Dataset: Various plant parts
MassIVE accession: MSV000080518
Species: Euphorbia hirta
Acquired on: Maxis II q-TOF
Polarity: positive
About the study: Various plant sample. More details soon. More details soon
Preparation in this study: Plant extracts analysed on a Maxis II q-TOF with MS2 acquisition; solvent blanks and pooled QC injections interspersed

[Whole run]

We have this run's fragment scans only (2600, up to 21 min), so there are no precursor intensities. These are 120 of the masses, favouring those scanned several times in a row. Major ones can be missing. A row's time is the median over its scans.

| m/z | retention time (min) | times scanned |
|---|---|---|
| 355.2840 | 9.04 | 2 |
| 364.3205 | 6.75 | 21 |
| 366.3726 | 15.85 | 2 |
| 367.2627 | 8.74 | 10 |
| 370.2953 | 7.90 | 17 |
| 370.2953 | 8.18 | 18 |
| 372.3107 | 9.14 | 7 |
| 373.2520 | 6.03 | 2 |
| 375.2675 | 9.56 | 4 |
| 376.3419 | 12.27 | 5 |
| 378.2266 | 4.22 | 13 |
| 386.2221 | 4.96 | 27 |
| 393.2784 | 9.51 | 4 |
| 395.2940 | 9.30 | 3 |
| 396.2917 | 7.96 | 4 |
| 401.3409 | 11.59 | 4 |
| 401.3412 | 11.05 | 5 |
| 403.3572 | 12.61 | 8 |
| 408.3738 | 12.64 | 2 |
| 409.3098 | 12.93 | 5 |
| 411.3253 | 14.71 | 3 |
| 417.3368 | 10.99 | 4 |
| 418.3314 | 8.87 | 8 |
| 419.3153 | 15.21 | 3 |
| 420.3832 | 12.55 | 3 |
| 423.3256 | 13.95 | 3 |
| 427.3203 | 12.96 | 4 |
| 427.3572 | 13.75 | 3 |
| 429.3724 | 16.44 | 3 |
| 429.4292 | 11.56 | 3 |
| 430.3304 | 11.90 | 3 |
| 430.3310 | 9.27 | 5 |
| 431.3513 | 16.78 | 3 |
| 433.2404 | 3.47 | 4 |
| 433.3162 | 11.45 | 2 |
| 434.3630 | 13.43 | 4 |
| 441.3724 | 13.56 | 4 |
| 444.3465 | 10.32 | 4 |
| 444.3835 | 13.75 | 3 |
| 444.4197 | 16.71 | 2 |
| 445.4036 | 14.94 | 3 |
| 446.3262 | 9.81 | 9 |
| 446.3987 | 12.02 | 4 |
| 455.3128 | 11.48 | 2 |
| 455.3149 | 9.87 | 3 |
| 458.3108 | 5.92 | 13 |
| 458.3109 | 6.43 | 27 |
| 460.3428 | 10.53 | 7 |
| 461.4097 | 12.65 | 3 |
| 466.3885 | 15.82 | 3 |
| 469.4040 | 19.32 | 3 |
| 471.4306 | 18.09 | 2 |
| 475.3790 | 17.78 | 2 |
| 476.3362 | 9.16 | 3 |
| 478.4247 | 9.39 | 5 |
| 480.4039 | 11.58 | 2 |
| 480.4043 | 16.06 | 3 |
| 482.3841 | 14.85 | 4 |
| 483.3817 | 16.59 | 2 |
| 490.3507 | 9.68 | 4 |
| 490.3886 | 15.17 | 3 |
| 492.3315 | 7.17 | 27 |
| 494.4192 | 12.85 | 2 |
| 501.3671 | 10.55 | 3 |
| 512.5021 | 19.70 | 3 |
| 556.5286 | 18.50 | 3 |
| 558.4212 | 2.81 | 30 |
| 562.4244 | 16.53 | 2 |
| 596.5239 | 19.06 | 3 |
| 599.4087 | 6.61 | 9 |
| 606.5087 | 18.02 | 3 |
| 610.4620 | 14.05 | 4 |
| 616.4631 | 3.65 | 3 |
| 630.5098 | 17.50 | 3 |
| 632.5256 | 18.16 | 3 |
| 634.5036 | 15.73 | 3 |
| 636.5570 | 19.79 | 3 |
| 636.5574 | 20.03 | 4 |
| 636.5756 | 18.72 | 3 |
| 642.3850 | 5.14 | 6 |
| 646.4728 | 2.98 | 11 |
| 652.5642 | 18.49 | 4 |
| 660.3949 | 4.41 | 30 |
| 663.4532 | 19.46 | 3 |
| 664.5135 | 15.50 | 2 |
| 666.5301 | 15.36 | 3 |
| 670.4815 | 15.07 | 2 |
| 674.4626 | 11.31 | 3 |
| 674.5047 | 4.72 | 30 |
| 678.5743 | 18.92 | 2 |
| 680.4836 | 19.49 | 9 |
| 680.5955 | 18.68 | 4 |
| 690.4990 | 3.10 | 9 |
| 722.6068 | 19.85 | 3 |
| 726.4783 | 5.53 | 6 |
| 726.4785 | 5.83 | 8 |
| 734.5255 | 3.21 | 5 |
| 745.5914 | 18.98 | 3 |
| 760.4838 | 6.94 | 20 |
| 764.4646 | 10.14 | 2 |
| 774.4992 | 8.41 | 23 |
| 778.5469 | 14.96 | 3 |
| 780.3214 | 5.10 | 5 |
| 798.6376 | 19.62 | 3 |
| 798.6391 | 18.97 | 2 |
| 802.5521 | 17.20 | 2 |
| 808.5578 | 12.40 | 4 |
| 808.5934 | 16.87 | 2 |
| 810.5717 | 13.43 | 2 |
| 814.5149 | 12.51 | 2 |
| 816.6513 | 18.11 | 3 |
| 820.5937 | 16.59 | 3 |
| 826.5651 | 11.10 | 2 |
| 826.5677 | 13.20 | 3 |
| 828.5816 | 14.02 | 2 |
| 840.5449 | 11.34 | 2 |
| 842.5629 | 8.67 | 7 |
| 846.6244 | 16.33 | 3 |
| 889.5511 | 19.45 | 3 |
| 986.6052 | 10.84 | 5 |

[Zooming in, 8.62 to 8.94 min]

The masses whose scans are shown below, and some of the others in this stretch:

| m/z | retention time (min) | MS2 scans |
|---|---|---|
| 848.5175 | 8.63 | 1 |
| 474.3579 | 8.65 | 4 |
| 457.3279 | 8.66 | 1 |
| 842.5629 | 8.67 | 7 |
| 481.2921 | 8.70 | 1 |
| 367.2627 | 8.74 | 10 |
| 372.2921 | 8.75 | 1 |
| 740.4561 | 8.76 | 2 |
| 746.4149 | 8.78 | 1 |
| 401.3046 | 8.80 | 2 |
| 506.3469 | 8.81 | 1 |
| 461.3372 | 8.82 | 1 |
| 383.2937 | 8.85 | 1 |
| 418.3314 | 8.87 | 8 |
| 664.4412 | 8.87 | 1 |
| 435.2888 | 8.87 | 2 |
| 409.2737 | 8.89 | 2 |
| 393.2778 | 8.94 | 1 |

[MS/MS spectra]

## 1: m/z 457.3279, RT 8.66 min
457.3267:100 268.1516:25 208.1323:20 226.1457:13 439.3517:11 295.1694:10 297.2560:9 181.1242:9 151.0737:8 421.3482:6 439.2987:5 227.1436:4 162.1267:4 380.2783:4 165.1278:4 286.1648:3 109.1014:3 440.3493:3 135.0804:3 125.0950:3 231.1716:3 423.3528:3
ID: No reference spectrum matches. No formula scored well. By mass alone: 162.1267 C11H16N+, 135.0804 C9H11O+, 109.1014 C8H13+.

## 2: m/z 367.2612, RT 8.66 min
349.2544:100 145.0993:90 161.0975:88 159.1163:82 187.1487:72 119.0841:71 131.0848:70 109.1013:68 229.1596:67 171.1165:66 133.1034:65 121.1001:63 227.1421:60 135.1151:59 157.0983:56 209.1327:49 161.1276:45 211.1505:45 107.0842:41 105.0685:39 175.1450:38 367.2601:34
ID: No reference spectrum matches. No formula scored well. By mass alone: 171.1165 C13H15+, 159.1163 C12H15+, 131.0848 C10H11+, 109.1013 C8H13+.

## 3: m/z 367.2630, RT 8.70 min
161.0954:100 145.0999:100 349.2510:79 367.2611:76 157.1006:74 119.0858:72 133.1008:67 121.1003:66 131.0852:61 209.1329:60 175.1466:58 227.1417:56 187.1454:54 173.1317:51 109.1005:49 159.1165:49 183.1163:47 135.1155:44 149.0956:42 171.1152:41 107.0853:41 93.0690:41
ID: Ion formula C25H35O2+; adduct and structure open.
Peaks: 93.0690 C7H9+; 107.0853 C8H11+; 109.1005 C8H13+; 119.0858 C9H11+; 131.0852 C10H11+; 145.0999 C11H13+; 149.0956 C10H13O+; 157.1006 C12H13+; 159.1165 C12H15+; 161.0954 C11H13O+; 173.1317 C13H17+ loss of C12H18O2; 183.1163 C14H15+ loss of C11H20O2; 209.1329 C16H17+ loss of C9H18O2; 227.1417 C16H19O+ loss of C9H16O; 349.2510 C25H33O+ loss of H2O; 367.2611 precursor
Chance of each structure: CC(C=O)=CC=CC=C(C)C=CC=C(C)C=CC1C(C)=CC(O)CC1(C)C as [M+H]+: 0.19; CC(C=O)=CC=CC=C(C)C=CC=C(C)C=CC1(O)C(C)(C)CCCC1(C)O as [M+H-H2O]+: 0.08; not listed: 0.73

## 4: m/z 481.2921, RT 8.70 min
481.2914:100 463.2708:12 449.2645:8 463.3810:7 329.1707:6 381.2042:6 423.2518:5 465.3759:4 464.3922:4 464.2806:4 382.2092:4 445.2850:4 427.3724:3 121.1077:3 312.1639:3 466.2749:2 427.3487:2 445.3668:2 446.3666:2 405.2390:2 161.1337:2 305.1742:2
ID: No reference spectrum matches. No formula scored well. Mass differences fit CH4O to 449.2645.

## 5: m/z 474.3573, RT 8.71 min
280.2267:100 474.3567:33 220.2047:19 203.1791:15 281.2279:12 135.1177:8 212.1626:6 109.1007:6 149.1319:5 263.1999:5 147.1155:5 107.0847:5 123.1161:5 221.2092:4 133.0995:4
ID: Best ion formula, uncertain: C29H48NO4+.
Peaks: 107.0847 C8H11+; 109.1007 C8H13+; 147.1155 C11H15+; 203.1791 C15H23+; 220.2047 C15H26N+; 263.1999 C17H27O2+; 280.2267 C17H30NO2+ loss of C12H18O2; 474.3567 precursor

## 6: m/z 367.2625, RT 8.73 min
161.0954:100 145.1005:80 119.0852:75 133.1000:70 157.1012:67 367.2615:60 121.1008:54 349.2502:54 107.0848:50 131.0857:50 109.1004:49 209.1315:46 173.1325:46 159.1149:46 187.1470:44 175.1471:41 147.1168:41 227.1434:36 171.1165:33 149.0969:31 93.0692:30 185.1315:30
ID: Ion formula C25H35O2+; adduct and structure open.
Peaks: 93.0692 C7H9+; 107.0848 C8H11+; 109.1004 C8H13+; 119.0852 C9H11+; 131.0857 C10H11+; 145.1005 C11H13+; 147.1168 C11H15+; 157.1012 C12H13+; 161.0954 C11H13O+; 171.1165 C13H15+ loss of C12H20O2; 173.1325 C13H17+ loss of C12H18O2; 175.1471 C13H19+ loss of C12H16O2; 185.1315 C14H17+ loss of C11H18O2; 187.1470 C14H19+ loss of C11H16O2; 209.1315 C16H17+ loss of C9H18O2; 227.1434 C16H19O+ loss of C9H16O; 367.2615 precursor
Chance of each structure: CC(C=O)=CC=CC=C(C)C=CC=C(C)C=CC1C(C)=CC(O)CC1(C)C as [M+H]+: 0.19; CC(C=O)=CC=CC=C(C)C=CC=C(C)C=CC1(O)C(C)(C)CCCC1(C)O as [M+H-H2O]+: 0.08; not listed: 0.73

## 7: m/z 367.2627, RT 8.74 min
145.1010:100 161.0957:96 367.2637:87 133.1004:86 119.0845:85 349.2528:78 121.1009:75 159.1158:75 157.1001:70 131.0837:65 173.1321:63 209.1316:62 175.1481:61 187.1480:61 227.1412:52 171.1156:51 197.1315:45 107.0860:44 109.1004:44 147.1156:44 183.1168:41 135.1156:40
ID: Ion formula C25H35O2+; adduct and structure open.
Peaks: 107.0860 C8H11+; 109.1004 C8H13+; 119.0845 C9H11+; 145.1010 C11H13+; 147.1156 C11H15+; 157.1001 C12H13+; 159.1158 C12H15+; 161.0957 C11H13O+; 171.1156 C13H15+ loss of C12H20O2; 173.1321 C13H17+ loss of C12H18O2; 175.1481 C13H19+ loss of C12H16O2; 183.1168 C14H15+ loss of C11H20O2; 187.1480 C14H19+ loss of C11H16O2; 197.1315 C15H17+ loss of C10H18O2; 209.1316 C16H17+ loss of C9H18O2; 349.2528 C25H33O+ loss of H2O; 367.2637 precursor
Chance of each structure: CC(C=O)=CC=CC=C(C)C=CC=C(C)C=CC1C(C)=CC(O)CC1(C)C as [M+H]+: 0.19; CC(C=O)=CC=CC=C(C)C=CC=C(C)C=CC1(O)C(C)(C)CCCC1(C)O as [M+H-H2O]+: 0.08; not listed: 0.73

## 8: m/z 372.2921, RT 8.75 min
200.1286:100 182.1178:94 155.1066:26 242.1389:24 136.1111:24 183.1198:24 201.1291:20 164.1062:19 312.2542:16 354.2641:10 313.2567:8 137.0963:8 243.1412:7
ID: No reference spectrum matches. No formula scored well. By mass alone: 155.1066 C9H15O2+, 137.0963 C9H13O+, 136.1111 C9H14N+.

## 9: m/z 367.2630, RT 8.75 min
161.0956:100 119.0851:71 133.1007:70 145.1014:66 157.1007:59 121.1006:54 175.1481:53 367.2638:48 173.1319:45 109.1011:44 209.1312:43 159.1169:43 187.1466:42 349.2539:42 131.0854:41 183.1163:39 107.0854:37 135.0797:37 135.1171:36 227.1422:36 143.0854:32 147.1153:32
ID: Ion formula C25H35O2+; adduct and structure open.
Peaks: 107.0854 C8H11+; 109.1011 C8H13+; 119.0851 C9H11+; 131.0854 C10H11+; 135.0797 C9H11O+; 143.0854 C11H11+; 145.1014 C11H13+; 157.1007 C12H13+; 159.1169 C12H15+; 161.0956 C11H13O+; 173.1319 C13H17+ loss of C12H18O2; 175.1481 C13H19+ loss of C12H16O2; 183.1163 C14H15+ loss of C11H20O2; 209.1312 C16H17+ loss of C9H18O2; 227.1422 C16H19O+ loss of C9H16O; 367.2638 precursor
Chance of each structure: CC(C=O)=CC=CC=C(C)C=CC=C(C)C=CC1C(C)=CC(O)CC1(C)C as [M+H]+: 0.19; CC(C=O)=CC=CC=C(C)C=CC=C(C)C=CC1(O)C(C)(C)CCCC1(C)O as [M+H-H2O]+: 0.08; not listed: 0.73

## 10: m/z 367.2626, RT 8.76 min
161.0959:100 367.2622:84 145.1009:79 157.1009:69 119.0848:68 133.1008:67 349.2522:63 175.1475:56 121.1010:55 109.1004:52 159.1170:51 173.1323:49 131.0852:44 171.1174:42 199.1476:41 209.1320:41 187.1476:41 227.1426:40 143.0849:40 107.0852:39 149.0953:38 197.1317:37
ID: Ion formula C25H35O2+; adduct and structure open.
Peaks: 107.0852 C8H11+; 109.1004 C8H13+; 119.0848 C9H11+; 131.0852 C10H11+; 143.0849 C11H11+; 145.1009 C11H13+; 149.0953 C10H13O+; 157.1009 C12H13+; 159.1170 C12H15+; 161.0959 C11H13O+; 171.1174 C13H15+ loss of C12H20O2; 173.1323 C13H17+ loss of C12H18O2; 175.1475 C13H19+ loss of C12H16O2; 187.1476 C14H19+ loss of C11H16O2; 197.1317 C15H17+ loss of C10H18O2; 199.1476 C15H19+ loss of C10H16O2; 209.1320 C16H17+ loss of C9H18O2; 227.1426 C16H19O+ loss of C9H16O; 349.2522 C25H33O+ loss of H2O; 367.2622 precursor
Chance of each structure: CC(C=O)=CC=CC=C(C)C=CC=C(C)C=CC1C(C)=CC(O)CC1(C)C as [M+H]+: 0.19; CC(C=O)=CC=CC=C(C)C=CC=C(C)C=CC1(O)C(C)(C)CCCC1(C)O as [M+H-H2O]+: 0.08; not listed: 0.73

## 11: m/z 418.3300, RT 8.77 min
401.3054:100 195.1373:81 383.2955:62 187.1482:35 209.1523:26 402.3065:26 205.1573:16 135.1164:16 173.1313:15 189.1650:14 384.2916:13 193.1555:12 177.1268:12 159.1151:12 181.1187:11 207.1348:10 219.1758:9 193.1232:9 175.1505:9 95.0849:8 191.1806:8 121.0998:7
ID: Ion C26H44NO3+, likely [M+NH4]+ of C26H40O3; structure open.
Peaks: 95.0849 C7H11+; 173.1313 C13H17+; 177.1268 C12H17O+; 187.1482 C14H19+; 195.1373 C12H19O2+; 205.1573 C14H21O+; 209.1523 C13H21O2+; 401.3054 C26H41O3+ loss of NH3

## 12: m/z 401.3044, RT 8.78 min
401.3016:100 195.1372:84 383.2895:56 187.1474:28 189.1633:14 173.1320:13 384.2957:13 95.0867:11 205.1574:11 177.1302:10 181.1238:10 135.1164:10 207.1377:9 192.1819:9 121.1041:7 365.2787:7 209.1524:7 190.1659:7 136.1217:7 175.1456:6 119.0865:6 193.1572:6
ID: Elutes with scan 11, and the two masses fit one molecule, C26H40O3, as [M+NH4]+ there and [M+H]+ here. Without that clue: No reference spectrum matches. No formula scored well. By mass alone: 173.1320 C13H17+.

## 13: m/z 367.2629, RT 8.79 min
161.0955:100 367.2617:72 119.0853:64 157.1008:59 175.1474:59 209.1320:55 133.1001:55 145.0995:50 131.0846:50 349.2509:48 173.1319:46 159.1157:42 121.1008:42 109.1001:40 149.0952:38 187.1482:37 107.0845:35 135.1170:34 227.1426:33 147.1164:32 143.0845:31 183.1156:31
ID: Ion formula C25H35O2+; adduct and structure open.
Peaks: 107.0845 C8H11+; 109.1001 C8H13+; 119.0853 C9H11+; 131.0846 C10H11+; 143.0845 C11H11+; 147.1164 C11H15+; 149.0952 C10H13O+; 157.1008 C12H13+; 159.1157 C12H15+; 161.0955 C11H13O+; 173.1319 C13H17+ loss of C12H18O2; 175.1474 C13H19+ loss of C12H16O2; 183.1156 C14H15+ loss of C11H20O2; 187.1482 C14H19+ loss of C11H16O2; 209.1320 C16H17+ loss of C9H18O2; 227.1426 C16H19O+ loss of C9H16O; 349.2509 C25H33O+ loss of H2O; 367.2617 precursor
Chance of each structure: CC(C=O)=CC=CC=C(C)C=CC=C(C)C=CC1C(C)=CC(O)CC1(C)C as [M+H]+: 0.19; CC(C=O)=CC=CC=C(C)C=CC=C(C)C=CC1(O)C(C)(C)CCCC1(C)O as [M+H-H2O]+: 0.08; not listed: 0.73

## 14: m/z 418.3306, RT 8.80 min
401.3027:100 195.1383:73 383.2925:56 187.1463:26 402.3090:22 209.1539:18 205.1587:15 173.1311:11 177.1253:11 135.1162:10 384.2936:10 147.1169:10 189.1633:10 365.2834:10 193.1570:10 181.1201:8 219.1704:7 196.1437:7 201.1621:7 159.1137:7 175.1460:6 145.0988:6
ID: Ion C26H44NO3+, likely [M+NH4]+ of C26H40O3; structure open. Likely class: Steroids and steroid derivatives.
Peaks: 147.1169 C11H15+; 173.1311 C13H17+; 189.1633 C14H21+; 195.1383 C12H19O2+; 205.1587 C14H21O+; 209.1539 C13H21O2+; 365.2834 C26H37O+ loss of 2 H2O + NH3; 383.2925 C26H39O2+ loss of H2O + NH3; 401.3027 C26H41O3+ loss of NH3

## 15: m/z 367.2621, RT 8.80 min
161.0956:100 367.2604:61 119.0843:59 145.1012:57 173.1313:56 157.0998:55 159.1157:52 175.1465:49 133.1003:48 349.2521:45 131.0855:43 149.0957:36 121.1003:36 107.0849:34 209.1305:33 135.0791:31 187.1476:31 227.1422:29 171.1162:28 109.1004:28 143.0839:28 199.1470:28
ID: Ion formula C25H35O2+; adduct and structure open.
Peaks: 107.0849 C8H11+; 109.1004 C8H13+; 119.0843 C9H11+; 131.0855 C10H11+; 145.1012 C11H13+; 149.0957 C10H13O+; 157.0998 C12H13+; 159.1157 C12H15+; 161.0956 C11H13O+; 171.1162 C13H15+ loss of C12H20O2; 173.1313 C13H17+ loss of C12H18O2; 187.1476 C14H19+ loss of C11H16O2; 199.1470 C15H19+ loss of C10H16O2; 227.1422 C16H19O+ loss of C9H16O; 349.2521 C25H33O+ loss of H2O; 367.2604 precursor
Chance of each structure: CC(C=O)=CC=CC=C(C)C=CC=C(C)C=CC1C(C)=CC(O)CC1(C)C as [M+H]+: 0.19; CC(C=O)=CC=CC=C(C)C=CC=C(C)C=CC1(O)C(C)(C)CCCC1(C)O as [M+H-H2O]+: 0.08; not listed: 0.73

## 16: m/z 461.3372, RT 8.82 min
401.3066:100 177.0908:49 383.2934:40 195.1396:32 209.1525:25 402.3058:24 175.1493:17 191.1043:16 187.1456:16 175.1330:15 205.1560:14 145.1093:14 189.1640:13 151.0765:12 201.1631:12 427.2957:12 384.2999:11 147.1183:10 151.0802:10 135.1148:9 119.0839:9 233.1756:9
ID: Best ion formula, uncertain: C30H46NaO2+. Another ion of the same compound would help confirm this.

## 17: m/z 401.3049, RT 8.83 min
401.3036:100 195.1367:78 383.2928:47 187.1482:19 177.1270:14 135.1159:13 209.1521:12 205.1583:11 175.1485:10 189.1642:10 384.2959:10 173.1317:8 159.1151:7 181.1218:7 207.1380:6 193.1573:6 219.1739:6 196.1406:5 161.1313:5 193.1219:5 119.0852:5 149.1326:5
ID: Appears at about the same time as scan 11, and together they fit one molecule, C26H40O3, as [M+NH4]+ there and [M+H]+ here. The ion is then C26H41O3+.
Peaks: 119.0852 C9H11+; 173.1317 C13H17+; 175.1485 C13H19+; 177.1270 C12H17O+; 181.1218 C11H17O2+; 187.1482 C14H19+; 189.1642 C14H21+; 193.1219 C12H17O2+; 193.1573 C13H21O+; 195.1367 C12H19O2+; 205.1583 C14H21O+ loss of C12H20O2; 207.1380 C13H19O2+ loss of C13H22O; 209.1521 C13H21O2+ loss of C13H20O; 219.1739 C15H23O+ loss of C11H18O2; 383.2928 C26H39O2+ loss of H2O; 401.3036 precursor

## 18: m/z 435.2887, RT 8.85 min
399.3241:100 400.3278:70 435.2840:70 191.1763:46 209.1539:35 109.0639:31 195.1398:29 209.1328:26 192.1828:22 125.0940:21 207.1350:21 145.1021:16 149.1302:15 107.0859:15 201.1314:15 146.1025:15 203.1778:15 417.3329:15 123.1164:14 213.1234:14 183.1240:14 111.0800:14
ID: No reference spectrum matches. No formula scored well. By mass alone: 111.0800 C7H11O+, 107.0859 C8H11+.

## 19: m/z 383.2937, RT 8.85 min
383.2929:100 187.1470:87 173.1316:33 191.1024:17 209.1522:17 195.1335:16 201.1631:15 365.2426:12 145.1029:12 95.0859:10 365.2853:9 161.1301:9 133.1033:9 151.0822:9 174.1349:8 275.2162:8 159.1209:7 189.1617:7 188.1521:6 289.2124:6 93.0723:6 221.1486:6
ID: Elutes with scan 11, and together they fit one molecule, C26H40O3, as [M+NH4]+ there and [M+H-H2O]+ here. That would make the ion C26H39O2+.
Peaks: 95.0859 C7H11+; 173.1316 C13H17+; 187.1470 C14H19+ loss of C12H20O2; 201.1631 C15H21+ loss of C11H18O2; 209.1522 C13H21O2+ loss of C13H18; 383.2929 precursor
Chance of each structure for C26H38O2 [M+H]+: COC(=O)C=CC(C)C1=CCC2C3CCC4CC(C)CCC4(C)C3=CCC12C: 0.10; C=C1CCC2C(=CCC3C2CCC2(C)C(C(C)CC=CC(=O)OC)CCC32)C1: 0.04; not listed: 0.86

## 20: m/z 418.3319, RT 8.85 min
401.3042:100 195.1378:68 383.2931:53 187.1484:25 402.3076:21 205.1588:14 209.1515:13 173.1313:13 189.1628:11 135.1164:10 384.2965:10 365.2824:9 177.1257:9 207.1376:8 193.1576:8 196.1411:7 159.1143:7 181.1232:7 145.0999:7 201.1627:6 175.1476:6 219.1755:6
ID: Ion C26H44NO3+, likely [M+NH4]+ of C26H40O3; structure open. Likely class: Steroids and steroid derivatives.
Peaks: 145.0999 C11H13+; 173.1313 C13H17+; 175.1476 C13H19+; 187.1484 C14H19+; 189.1628 C14H21+; 193.1576 C13H21O+; 195.1378 C12H19O2+; 201.1627 C15H21+; 205.1588 C14H21O+; 207.1376 C13H19O2+; 365.2824 C26H37O+ loss of 2 H2O + NH3; 383.2931 C26H39O2+ loss of H2O + NH3; 401.3042 C26H41O3+ loss of NH3

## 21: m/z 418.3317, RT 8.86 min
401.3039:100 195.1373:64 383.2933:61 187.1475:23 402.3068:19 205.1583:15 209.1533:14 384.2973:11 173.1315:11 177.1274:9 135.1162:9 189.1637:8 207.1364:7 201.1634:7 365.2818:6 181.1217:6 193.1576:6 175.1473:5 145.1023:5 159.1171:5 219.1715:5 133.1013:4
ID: Ion formula C26H44NO3+; adduct and structure open.
Peaks: 159.1171 C12H15+; 173.1315 C13H17+; 175.1473 C13H19+; 177.1274 C12H17O+; 181.1217 C11H17O2+; 187.1475 C14H19+; 189.1637 C14H21+; 193.1576 C13H21O+; 195.1373 C12H19O2+; 201.1634 C15H21+; 205.1583 C14H21O+; 209.1533 C13H21O2+; 365.2818 C26H37O+ loss of 2 H2O + NH3; 383.2933 C26H39O2+ loss of H2O + NH3; 401.3039 C26H41O3+ loss of NH3

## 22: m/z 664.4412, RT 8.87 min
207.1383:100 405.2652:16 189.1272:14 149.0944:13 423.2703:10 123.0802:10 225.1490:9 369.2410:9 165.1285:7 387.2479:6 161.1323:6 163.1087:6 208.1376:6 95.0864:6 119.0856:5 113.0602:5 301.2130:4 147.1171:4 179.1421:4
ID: Ion C37H62NO9+, likely [M+NH4]+ of C37H58O9; structure open.
Peaks: 113.0602 C6H9O2+; 119.0856 C9H11+; 123.0802 C8H11O+; 147.1171 C11H15+; 179.1421 C12H19O+; 189.1272 C13H17O+; 207.1383 C13H19O2+; 369.2410 C24H33O3+

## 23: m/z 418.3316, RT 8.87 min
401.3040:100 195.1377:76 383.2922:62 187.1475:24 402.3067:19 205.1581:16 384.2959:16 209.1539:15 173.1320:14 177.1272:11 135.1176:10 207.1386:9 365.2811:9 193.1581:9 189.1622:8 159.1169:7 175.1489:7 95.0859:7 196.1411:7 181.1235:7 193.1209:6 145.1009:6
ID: Ion formula C26H44NO3+; adduct and structure open.
Peaks: 95.0859 C7H11+; 145.1009 C11H13+; 159.1169 C12H15+; 173.1320 C13H17+; 177.1272 C12H17O+; 187.1475 C14H19+; 193.1209 C12H17O2+; 193.1581 C13H21O+; 195.1377 C12H19O2+; 205.1581 C14H21O+; 209.1539 C13H21O2+; 383.2922 C26H39O2+ loss of H2O + NH3; 401.3040 C26H41O3+ loss of NH3

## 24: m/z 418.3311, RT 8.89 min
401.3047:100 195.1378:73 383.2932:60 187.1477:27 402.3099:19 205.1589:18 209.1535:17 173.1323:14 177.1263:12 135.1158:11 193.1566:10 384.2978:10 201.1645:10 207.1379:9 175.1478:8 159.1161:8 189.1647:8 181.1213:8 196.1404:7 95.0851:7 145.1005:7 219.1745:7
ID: Ion formula C26H44NO3+; adduct and structure open.
Peaks: 95.0851 C7H11+; 145.1005 C11H13+; 159.1161 C12H15+; 173.1323 C13H17+; 175.1478 C13H19+; 177.1263 C12H17O+; 181.1213 C11H17O2+; 187.1477 C14H19+; 195.1378 C12H19O2+; 205.1589 C14H21O+; 207.1379 C13H19O2+; 209.1535 C13H21O2+; 219.1745 C15H23O+ loss of C11H21NO2; 383.2932 C26H39O2+ loss of H2O + NH3; 401.3047 C26H41O3+ loss of NH3

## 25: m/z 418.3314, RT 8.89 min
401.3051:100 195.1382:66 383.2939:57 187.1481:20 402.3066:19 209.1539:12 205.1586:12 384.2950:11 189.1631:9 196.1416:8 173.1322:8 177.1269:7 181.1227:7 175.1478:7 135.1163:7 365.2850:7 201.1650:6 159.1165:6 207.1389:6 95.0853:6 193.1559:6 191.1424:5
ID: Ion formula C26H44NO3+; adduct and structure open.
Peaks: 95.0853 C7H11+; 159.1165 C12H15+; 173.1322 C13H17+; 175.1478 C13H19+; 177.1269 C12H17O+; 181.1227 C11H17O2+; 187.1481 C14H19+; 189.1631 C14H21+; 191.1424 C13H19O+; 195.1382 C12H19O2+; 205.1586 C14H21O+; 209.1539 C13H21O2+; 383.2939 C26H39O2+ loss of H2O + NH3; 401.3051 C26H41O3+ loss of NH3

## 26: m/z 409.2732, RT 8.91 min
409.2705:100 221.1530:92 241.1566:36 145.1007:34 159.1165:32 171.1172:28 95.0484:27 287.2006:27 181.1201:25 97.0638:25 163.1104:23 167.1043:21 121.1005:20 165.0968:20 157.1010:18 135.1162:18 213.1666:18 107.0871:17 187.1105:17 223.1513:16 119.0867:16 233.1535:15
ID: Ion formula C27H37O3+; adduct and structure open.
Peaks: 95.0484 C6H7O+; 97.0638 C6H9O+; 145.1007 C11H13+; 157.1010 C12H13+; 159.1165 C12H15+; 163.1104 C11H15O+; 171.1172 C13H15+; 187.1105 C13H15O+; 221.1530 C14H21O2+ loss of C13H16O; 233.1535 C15H21O2+ loss of C12H16O; 287.2006 C19H27O2+ loss of C8H10O; 409.2705 precursor

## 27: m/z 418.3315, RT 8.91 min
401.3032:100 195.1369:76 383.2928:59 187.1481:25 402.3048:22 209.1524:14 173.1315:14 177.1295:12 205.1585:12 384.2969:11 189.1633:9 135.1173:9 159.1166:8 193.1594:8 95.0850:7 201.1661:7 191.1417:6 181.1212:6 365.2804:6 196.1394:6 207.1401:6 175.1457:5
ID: Ion formula C26H44NO3+; adduct and structure open. Likely class: Steroids and steroid derivatives.
Peaks: 95.0850 C7H11+; 159.1166 C12H15+; 173.1315 C13H17+; 181.1212 C11H17O2+; 187.1481 C14H19+; 189.1633 C14H21+; 191.1417 C13H19O+; 195.1369 C12H19O2+; 205.1585 C14H21O+; 209.1524 C13H21O2+; 383.2928 C26H39O2+ loss of H2O + NH3; 401.3032 C26H41O3+ loss of NH3

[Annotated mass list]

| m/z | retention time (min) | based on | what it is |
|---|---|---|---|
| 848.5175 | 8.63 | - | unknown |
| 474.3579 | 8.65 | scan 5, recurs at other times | tentatively C29H48NO4+ (perhaps background, or a peak's tail) |
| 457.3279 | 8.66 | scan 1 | unknown |
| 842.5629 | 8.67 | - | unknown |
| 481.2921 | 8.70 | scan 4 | unknown |
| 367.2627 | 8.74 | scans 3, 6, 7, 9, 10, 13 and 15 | C25H35O2+ |
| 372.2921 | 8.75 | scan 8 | unknown |
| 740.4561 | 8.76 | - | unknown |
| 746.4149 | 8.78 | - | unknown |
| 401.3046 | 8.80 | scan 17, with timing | probably [M+H]+ of the molecule that gives 418.3314 (C26H40O3) |
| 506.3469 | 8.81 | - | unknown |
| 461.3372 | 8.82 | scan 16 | tentatively C30H46NaO2+ |
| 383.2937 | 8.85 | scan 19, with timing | probably [M+H-H2O]+ of the molecule that gives 418.3314 (C26H40O3) |
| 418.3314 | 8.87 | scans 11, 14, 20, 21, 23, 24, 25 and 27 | probably C26H40O3 [M+NH4]+ |
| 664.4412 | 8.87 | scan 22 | probably C37H58O9 [M+NH4]+ |
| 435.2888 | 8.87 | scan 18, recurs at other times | unknown (perhaps background, or a peak's tail) |
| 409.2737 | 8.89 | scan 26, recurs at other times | C27H37O3+ (perhaps background, or a peak's tail) |
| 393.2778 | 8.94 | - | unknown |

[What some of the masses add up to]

- At 8.87 min, 3 masses probably come from one molecule, C26H40O3: 418.3314 [M+NH4]+, 401.3046 [M+H]+ and 383.2937 [M+H-H2O]+.